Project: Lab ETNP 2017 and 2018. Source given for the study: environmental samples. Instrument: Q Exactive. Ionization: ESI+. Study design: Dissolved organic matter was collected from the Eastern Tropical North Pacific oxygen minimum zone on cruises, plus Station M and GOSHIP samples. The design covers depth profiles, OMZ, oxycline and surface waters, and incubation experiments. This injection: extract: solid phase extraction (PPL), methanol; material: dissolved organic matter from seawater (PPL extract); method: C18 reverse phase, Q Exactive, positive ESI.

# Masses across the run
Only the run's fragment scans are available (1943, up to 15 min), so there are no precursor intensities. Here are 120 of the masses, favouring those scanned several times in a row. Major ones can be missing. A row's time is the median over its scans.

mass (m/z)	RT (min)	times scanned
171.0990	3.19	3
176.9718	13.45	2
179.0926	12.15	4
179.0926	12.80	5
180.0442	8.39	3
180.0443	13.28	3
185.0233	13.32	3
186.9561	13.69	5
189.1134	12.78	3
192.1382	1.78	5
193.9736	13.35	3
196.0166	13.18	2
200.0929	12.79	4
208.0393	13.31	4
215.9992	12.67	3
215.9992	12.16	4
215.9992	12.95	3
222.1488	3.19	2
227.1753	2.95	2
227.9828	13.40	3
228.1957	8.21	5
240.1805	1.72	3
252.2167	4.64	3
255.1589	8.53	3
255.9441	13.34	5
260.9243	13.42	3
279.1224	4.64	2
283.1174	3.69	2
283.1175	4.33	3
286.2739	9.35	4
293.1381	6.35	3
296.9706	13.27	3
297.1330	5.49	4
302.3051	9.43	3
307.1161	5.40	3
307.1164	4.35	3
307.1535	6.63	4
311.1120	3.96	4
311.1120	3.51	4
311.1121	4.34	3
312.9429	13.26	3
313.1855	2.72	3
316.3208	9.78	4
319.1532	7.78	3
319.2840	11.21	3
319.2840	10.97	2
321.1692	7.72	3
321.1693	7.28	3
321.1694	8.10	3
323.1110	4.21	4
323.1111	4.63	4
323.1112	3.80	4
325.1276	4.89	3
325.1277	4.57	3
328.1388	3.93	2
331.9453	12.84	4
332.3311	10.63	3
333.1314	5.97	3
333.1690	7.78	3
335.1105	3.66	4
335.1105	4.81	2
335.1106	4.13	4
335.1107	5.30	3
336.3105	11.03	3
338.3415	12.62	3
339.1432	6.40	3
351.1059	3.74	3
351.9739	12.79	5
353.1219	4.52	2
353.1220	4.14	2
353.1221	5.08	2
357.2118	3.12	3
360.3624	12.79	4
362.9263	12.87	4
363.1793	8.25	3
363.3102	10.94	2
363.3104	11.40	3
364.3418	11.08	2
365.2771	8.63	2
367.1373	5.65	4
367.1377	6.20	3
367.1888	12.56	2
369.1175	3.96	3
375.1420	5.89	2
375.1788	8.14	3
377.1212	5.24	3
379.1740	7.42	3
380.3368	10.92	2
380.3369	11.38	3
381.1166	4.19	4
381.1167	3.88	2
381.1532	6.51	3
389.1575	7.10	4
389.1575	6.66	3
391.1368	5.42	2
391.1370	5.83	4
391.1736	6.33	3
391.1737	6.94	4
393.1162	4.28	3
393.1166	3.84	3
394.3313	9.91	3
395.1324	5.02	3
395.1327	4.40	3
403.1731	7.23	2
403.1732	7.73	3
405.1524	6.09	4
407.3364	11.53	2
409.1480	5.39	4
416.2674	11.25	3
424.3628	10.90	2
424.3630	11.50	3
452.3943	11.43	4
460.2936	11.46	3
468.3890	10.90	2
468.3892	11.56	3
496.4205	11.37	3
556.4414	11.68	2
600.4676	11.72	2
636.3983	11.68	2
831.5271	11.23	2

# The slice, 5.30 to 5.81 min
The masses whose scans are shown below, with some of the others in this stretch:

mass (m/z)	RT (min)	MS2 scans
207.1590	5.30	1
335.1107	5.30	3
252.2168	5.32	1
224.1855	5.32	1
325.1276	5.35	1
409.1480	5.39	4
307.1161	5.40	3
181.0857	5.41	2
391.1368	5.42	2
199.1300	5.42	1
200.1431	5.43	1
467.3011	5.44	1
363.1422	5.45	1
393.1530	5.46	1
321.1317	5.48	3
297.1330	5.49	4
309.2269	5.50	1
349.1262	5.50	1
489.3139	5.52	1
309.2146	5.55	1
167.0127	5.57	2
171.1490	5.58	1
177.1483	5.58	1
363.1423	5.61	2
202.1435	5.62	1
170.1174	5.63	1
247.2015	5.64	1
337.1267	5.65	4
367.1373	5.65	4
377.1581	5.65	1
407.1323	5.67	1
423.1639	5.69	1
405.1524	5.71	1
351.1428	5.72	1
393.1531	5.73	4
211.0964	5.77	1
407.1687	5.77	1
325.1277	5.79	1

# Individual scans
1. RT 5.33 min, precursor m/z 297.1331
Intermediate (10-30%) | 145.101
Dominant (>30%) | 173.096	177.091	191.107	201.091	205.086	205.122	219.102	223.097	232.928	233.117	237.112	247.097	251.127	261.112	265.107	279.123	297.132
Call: Likely formula C15H20O6 ([M+H]+, ion C15H21O6+).
Peaks: 145.101: C11H13+ | 173.096: C12H13O+ | 177.091: C11H13O2+ | 191.107: C12H15O2+ | 201.091: C13H13O2+ | 205.086: C12H13O3+ | 205.122: C13H17O2+ | 219.102: C13H15O3+ | 223.097: C12H15O4+ | 233.117: C14H17O3+ | 237.112: C13H17O4+ | 247.097: C14H15O4+ | 251.127: C14H19O4+ | 261.112: C15H17O4+ | 265.107: C14H17O5+ | 279.123: C15H19O5+ | 297.132: C15H21O6+ precursor

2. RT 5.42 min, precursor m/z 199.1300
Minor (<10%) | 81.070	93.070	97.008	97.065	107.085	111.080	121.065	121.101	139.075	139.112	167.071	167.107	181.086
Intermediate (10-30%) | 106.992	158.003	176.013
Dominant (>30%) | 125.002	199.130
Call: Tentative composition C9H20NaO3+. Another ion of the same compound would help confirm this. Some main peaks are unassigned, so the spectrum may be mixed.

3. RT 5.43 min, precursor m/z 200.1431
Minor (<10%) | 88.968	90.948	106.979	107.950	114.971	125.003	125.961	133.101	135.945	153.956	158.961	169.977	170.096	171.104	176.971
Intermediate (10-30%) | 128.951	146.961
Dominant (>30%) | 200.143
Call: Reads as inorganic or metal-containing ion.

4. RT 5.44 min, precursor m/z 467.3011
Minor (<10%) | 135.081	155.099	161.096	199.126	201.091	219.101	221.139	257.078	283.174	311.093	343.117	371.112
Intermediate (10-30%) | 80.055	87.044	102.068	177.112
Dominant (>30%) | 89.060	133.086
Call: Fragments with one fitting formula: 133.086 C6H13O3+, 89.060 C4H9O2+, 87.044 C4H7O2+. Commonly read as 133.086 (polyethylene glycol unit), 89.060 (polyethylene glycol unit), though other structures fit. Formula candidates: C26H43O7+, score 0.10. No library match.

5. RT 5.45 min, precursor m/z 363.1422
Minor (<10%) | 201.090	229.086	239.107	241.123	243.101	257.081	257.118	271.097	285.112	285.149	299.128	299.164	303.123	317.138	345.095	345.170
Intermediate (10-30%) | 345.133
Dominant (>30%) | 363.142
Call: Likely formula C19H22O7 ([M+H]+, ion C19H23O7+). A better scan would help confirm this.
Peaks: 201.090: C13H13O2+ | 229.086: C14H13O3+ | 239.107: C16H15O2+ | 241.123: C16H17O2+ | 243.101: C15H15O3+ | 257.081: C15H13O4+ | 257.118: C16H17O3+ | 271.097: C16H15O4+ | 285.112: C17H17O4+ | 285.149: C18H21O3+ | 299.128: C18H19O4+ | 303.123: C17H19O5+ | 317.138: C18H21O5+ | 345.133: C19H21O6+ | 363.142: C19H23O7+ precursor

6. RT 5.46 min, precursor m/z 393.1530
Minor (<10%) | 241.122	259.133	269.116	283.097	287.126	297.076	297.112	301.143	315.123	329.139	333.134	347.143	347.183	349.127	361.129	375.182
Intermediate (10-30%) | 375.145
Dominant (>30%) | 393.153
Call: The ion is C20H25O8+. A better scan would help confirm this.
Peaks: 241.122: C16H17O2+ | 259.133: C16H19O3+ | 269.116: C17H17O3+ | 283.097: C17H15O4+ | 297.076: C17H13O5+ | 297.112: C18H17O4+ | 301.143: C18H21O4+ | 315.123: C18H19O5+ | 329.139: C19H21O5+ | 333.134: C18H21O6+ | 393.153: C20H25O8+ precursor

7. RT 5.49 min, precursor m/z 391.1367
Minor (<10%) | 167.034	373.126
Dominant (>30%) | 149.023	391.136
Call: Tentative composition C18H24NaO8+. Another ion of the same compound would help confirm this.
Peaks: 149.023: C8H5O3+ | 167.034: C8H7O4+ | 373.126: C18H22NaO7+ | 391.136: C18H24NaO8+ precursor

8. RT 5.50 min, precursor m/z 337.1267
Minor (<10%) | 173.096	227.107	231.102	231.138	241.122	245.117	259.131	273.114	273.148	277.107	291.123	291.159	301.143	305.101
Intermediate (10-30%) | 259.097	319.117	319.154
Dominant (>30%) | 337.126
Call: Mass differences fit H2O to 319.117, CH4O to 305.101, CH2O2 to 291.123, C2H4O2 to 277.107. No formula scored well. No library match.

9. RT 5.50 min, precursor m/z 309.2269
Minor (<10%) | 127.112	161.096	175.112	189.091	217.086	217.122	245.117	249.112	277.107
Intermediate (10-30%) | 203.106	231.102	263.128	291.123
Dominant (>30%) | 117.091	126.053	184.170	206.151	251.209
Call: The ion is C15H33O6+. A better scan would help confirm this.

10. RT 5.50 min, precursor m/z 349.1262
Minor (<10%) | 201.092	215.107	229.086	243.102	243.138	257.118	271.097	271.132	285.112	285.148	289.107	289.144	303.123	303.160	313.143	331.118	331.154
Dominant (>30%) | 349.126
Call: No formula scored well. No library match.

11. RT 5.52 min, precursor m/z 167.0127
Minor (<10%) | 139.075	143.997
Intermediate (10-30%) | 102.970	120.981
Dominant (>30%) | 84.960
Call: Reads as inorganic or metal-containing ion.

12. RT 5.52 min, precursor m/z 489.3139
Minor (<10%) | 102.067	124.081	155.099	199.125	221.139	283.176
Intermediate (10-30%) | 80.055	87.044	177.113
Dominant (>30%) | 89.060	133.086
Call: Fragments with one fitting formula: 133.086 C6H13O3+, 89.060 C4H9O2+, 87.044 C4H7O2+. Commonly read as 133.086 (polyethylene glycol unit), 89.060 (polyethylene glycol unit), though other structures fit. No formula scored well. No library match.

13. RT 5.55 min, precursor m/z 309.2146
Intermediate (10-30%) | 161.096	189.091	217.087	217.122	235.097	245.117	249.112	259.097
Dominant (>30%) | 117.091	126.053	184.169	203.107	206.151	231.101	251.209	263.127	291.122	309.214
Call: Tentative composition C15H30N2NaO3+. A better scan would help confirm this.

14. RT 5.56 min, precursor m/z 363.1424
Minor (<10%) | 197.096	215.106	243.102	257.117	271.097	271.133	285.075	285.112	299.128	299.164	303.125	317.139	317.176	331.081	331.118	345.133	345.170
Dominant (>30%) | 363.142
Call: No formula scored well. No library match.

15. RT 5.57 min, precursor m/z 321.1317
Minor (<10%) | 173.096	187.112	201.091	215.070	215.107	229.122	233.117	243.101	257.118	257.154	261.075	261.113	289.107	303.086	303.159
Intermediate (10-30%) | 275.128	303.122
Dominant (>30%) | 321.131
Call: The ion is C17H21O6+.
Peaks: 173.096: C12H13O+ | 187.112: C13H15O+ | 201.091: C13H13O2+ | 215.070: C13H11O3+ | 215.107: C14H15O2+ | 229.122: C15H17O2+ | 233.117: C14H17O3+ | 243.101: C15H15O3+ | 257.118: C16H17O3+ | 261.075: C14H13O5+ | 261.113: C15H17O4+ | 275.128: C16H19O4+ | 289.107: C16H17O5+ | 303.122: C17H19O5+ | 321.131: C17H21O6+ precursor

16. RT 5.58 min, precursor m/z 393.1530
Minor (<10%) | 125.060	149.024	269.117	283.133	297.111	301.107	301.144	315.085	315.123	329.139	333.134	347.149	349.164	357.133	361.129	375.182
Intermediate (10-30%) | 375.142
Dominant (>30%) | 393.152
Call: Likely formula C20H24O8 ([M+H]+, ion C20H25O8+). A better scan would help confirm this.
Peaks: 125.060: C7H9O2+ | 149.024: C8H5O3+ | 269.117: C17H17O3+ | 283.133: C18H19O3+ | 297.111: C18H17O4+ | 301.107: C17H17O5+ | 301.144: C18H21O4+ | 315.123: C18H19O5+ | 329.139: C19H21O5+ | 333.134: C18H21O6+ | 347.149: C19H23O6+ | 349.164: C19H25O6+ | 357.133: C20H21O6+ | 361.129: C19H21O7+ | 393.152: C20H25O8+ precursor
Ranked candidates for C20H24O8 [M+H]+: CC1=CC(=O)C(O)C2(C)C1CC1OC(=O)C(C)C(CC(=O)O)C13COC(=O)C23 0.17 | CC1C(=O)OC2CC34C5CC(C(C)(C)C)C36CC(=O)OC6OC4(C(=O)O5)C21O 0.11 | CC1C(=O)OC2C1C13OC4OC(=O)CC45C(C(C)(C)C)CC(OC1=O)C35C2O 0.06 | CC1C(C)C23C(OC(=O)C2O)OC24C(=O)OC1C32C(C)C1OC(=O)C(C)C14C 0.04 | CC1C(=O)OC2CC34C5CC(C(C)(C)C)C36C(OC(=O)C6O)OC4(C(=O)O5)C21 0.04 | none of these 0.58

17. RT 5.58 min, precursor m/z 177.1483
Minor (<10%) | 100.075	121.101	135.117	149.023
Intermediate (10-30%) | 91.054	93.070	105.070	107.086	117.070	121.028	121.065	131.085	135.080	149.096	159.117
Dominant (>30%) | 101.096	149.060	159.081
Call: Likely formula C9H20O3 ([M+H]+, ion C9H21O3+).

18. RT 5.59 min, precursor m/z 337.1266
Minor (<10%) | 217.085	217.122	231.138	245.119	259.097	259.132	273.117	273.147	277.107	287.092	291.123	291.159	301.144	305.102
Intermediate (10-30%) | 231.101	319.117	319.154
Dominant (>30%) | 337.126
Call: Mass differences fit H2O to 319.117. No formula scored well. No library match.

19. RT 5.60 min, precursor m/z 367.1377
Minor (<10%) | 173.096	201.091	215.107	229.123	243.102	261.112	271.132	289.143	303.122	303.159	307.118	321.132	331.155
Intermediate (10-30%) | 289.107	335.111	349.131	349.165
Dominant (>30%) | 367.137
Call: Likely formula C18H22O8 ([M+H]+, ion C18H23O8+).
Peaks: 173.096: C12H13O+ | 201.091: C13H13O2+ | 215.107: C14H15O2+ | 229.123: C15H17O2+ | 243.102: C15H15O3+ | 261.112: C15H17O4+ | 271.132: C17H19O3+ | 289.107: C16H17O5+ | 289.143: C17H21O4+ | 303.122: C17H19O5+ | 307.118: C16H19O6+ | 321.132: C17H21O6+ | 367.137: C18H23O8+ precursor

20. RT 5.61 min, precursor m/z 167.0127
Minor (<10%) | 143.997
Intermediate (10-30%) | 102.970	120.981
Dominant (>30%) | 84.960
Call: Reads as inorganic or metal-containing ion.

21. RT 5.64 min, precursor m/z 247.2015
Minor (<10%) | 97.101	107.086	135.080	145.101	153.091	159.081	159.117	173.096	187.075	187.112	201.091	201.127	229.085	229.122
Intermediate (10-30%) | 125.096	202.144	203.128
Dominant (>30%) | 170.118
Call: Mass differences fit C2H7N to 202.144. Fragments with one fitting formula: 125.096 C8H13O+, 97.101 C7H13+. Formula candidates: C12H27N2O3+, score 0.28. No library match.

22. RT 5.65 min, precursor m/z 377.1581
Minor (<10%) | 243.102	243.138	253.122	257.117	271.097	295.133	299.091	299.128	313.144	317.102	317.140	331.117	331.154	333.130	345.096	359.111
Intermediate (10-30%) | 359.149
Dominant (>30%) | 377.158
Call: Likely formula C20H24O7 ([M+H]+, ion C20H25O7+). A better scan would help confirm this.
Peaks: 243.102: C15H15O3+ | 243.138: C16H19O2+ | 253.122: C17H17O2+ | 257.117: C16H17O3+ | 271.097: C16H15O4+ | 295.133: C19H19O3+ | 299.091: C17H15O5+ | 299.128: C18H19O4+ | 313.144: C19H21O4+ | 317.102: C17H17O6+ | 331.117: C18H19O6+ | 331.154: C19H23O5+ | 359.149: C20H23O6+ | 377.158: C20H25O7+ precursor
Ranked candidates for C20H24O7 [M+H]+: Ailanthone, C=C1C(O)C2(O)OCC34C(CC5C(C)=CC(=O)C(O)C5(C)C23)OC(=O)CC14 0.11 | none of these 0.89

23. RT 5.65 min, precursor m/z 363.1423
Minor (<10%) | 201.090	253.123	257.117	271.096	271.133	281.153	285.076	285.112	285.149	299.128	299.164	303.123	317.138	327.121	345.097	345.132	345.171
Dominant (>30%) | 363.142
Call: Likely formula C19H22O7 ([M+H]+, ion C19H23O7+). A better scan would help confirm this.
Peaks: 201.090: C13H13O2+ | 253.123: C17H17O2+ | 257.117: C16H17O3+ | 271.096: C16H15O4+ | 271.133: C17H19O3+ | 285.076: C16H13O5+ | 285.112: C17H17O4+ | 285.149: C18H21O3+ | 299.128: C18H19O4+ | 303.123: C17H19O5+ | 317.138: C18H21O5+ | 345.132: C19H21O6+ | 363.142: C19H23O7+ precursor

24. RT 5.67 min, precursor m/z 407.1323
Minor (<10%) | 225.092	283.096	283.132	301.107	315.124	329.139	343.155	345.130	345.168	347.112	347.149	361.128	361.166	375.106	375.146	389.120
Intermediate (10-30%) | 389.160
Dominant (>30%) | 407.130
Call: Mass differences fit CH4O to 375.106, CH2O2 to 361.128, C2H4O2 to 347.112. No formula scored well. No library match.

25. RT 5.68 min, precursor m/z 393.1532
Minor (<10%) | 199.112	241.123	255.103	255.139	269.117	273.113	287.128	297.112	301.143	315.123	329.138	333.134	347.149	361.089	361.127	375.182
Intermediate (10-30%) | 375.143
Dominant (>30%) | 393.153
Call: Likely formula C20H24O8 ([M+H]+, ion C20H25O8+). A better scan would help confirm this.
Peaks: 199.112: C14H15O+ | 241.123: C16H17O2+ | 255.139: C17H19O2+ | 269.117: C17H17O3+ | 273.113: C16H17O4+ | 287.128: C17H19O4+ | 297.112: C18H17O4+ | 301.143: C18H21O4+ | 315.123: C18H19O5+ | 329.138: C19H21O5+ | 333.134: C18H21O6+ | 347.149: C19H23O6+ | 361.127: C19H21O7+ | 375.143: C20H23O7+ | 393.153: C20H25O8+ precursor

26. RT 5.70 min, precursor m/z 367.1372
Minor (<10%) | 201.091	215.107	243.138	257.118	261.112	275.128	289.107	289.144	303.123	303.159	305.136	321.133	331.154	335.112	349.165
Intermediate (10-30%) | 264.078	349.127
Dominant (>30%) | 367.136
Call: Likely formula C18H22O8 ([M+H]+, ion C18H23O8+). A better scan would help confirm this.
Peaks: 201.091: C13H13O2+ | 215.107: C14H15O2+ | 243.138: C16H19O2+ | 257.118: C16H17O3+ | 261.112: C15H17O4+ | 264.078: C17H12O3+• | 275.128: C16H19O4+ | 289.107: C16H17O5+ | 289.144: C17H21O4+ | 303.123: C17H19O5+ | 321.133: C17H21O6+ | 335.112: C17H19O7+ | 367.136: C18H23O8+ precursor

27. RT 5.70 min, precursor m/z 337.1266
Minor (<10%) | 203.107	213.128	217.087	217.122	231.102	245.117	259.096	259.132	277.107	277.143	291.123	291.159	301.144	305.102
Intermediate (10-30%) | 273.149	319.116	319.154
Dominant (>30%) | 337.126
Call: Mass differences fit H2O to 319.116, C2H4O2 to 277.107. No formula scored well. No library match.

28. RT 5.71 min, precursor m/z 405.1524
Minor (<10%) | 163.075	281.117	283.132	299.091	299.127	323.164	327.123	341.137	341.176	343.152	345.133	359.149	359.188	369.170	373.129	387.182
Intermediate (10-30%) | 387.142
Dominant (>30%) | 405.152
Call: Mass differences fit H2O to 387.142, CH2O2 + H2O to 341.137. No formula scored well. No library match.

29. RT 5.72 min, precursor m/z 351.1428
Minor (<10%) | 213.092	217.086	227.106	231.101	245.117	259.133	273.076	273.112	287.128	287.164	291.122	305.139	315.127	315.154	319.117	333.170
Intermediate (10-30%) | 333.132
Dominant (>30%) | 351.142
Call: Mass differences fit H2O to 333.132, CH2O2 to 305.139, C2H4O2 to 291.122, CH2O2 + H2O to 287.128. Formula candidates: C18H23O7+, score 0.88. If right, neutral C18H22O7, [M+H]+. Under C18H23O7+: peaks explained: 333.132 C18H21O6+, 319.117 C17H19O6+, 305.139 C17H21O5+, 291.122 C16H19O5+, 287.128 C17H19O4+, 273.112 C16H17O4+, 273.076 C15H13O5+, 259.133 C16H19O3+, 245.117 C15H17O3+, 231.101 C14H15O3+, 227.106 C15H15O2+, 217.086 C13H13O3+. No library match.

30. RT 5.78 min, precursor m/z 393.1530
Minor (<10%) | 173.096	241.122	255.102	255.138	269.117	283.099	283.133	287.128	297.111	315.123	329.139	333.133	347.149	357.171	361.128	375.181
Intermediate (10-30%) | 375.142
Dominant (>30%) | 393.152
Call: Likely formula C20H24O8 ([M+H]+, ion C20H25O8+). A better scan would help confirm this.
Peaks: 173.096: C12H13O+ | 241.122: C16H17O2+ | 255.102: C16H15O3+ | 255.138: C17H19O2+ | 269.117: C17H17O3+ | 283.133: C18H19O3+ | 287.128: C17H19O4+ | 315.123: C18H19O5+ | 329.139: C19H21O5+ | 333.133: C18H21O6+ | 347.149: C19H23O6+ | 361.128: C19H21O7+ | 393.152: C20H25O8+ precursor

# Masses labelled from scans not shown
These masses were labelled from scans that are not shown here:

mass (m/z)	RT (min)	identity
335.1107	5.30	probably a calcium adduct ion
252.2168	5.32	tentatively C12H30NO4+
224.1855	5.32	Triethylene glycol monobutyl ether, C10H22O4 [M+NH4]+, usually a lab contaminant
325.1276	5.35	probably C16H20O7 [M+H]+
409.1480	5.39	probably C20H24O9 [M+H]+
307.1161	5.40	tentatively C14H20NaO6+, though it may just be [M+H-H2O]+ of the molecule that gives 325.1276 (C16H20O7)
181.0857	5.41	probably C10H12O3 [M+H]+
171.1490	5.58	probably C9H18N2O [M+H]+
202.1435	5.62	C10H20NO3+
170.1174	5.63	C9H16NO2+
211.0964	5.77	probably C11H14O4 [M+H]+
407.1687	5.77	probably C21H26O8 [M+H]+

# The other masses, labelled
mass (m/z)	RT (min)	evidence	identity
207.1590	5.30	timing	probably [M+H]+ of the molecule that gives 224.1855 (Triethylene glycol monobutyl ether), usually a lab contaminant
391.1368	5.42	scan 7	tentatively C18H24NaO8+
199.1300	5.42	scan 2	tentatively C9H20NaO3+ (the spectrum may be mixed)
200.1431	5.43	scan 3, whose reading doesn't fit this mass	not assigned
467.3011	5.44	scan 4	not assigned
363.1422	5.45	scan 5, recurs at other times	probably C19H22O7 [M+H]+ (perhaps background, or a peak's tail)
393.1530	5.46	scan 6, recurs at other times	probably C20H25O8+ (perhaps background, or a peak's tail)
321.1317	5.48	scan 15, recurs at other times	C17H21O6+ (perhaps background, or a peak's tail)
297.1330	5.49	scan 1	probably C15H20O6 [M+H]+
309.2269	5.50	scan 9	probably C15H33O6+
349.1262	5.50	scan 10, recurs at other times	not assigned (perhaps background, or a peak's tail)
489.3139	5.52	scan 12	not assigned
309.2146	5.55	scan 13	tentatively C15H30N2NaO3+
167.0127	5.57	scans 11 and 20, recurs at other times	probably an inorganic or metal-containing ion (perhaps background, or a peak's tail)
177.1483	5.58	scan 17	probably C9H20O3 [M+H]+
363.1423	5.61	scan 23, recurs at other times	probably C19H22O7 [M+H]+ (perhaps background, or a peak's tail)
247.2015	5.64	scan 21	not assigned
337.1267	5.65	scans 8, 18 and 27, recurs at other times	not assigned (perhaps background, or a peak's tail)
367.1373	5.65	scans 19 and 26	probably C18H22O8 [M+H]+
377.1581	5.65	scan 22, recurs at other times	probably C20H24O7 [M+H]+ (perhaps background, or a peak's tail)
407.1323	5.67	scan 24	not assigned
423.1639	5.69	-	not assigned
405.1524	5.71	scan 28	not assigned
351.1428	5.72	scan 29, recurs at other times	not assigned (perhaps background, or a peak's tail)
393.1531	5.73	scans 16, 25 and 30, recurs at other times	probably C20H24O8 [M+H]+ (perhaps background, or a peak's tail)
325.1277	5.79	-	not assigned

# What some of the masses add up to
- At 5.32 min, 2 masses probably come from one molecule, Triethylene glycol monobutyl ether (C10H22O4), usually a lab contaminant: 224.1855 [M+NH4]+ and 207.1590 [M+H]+.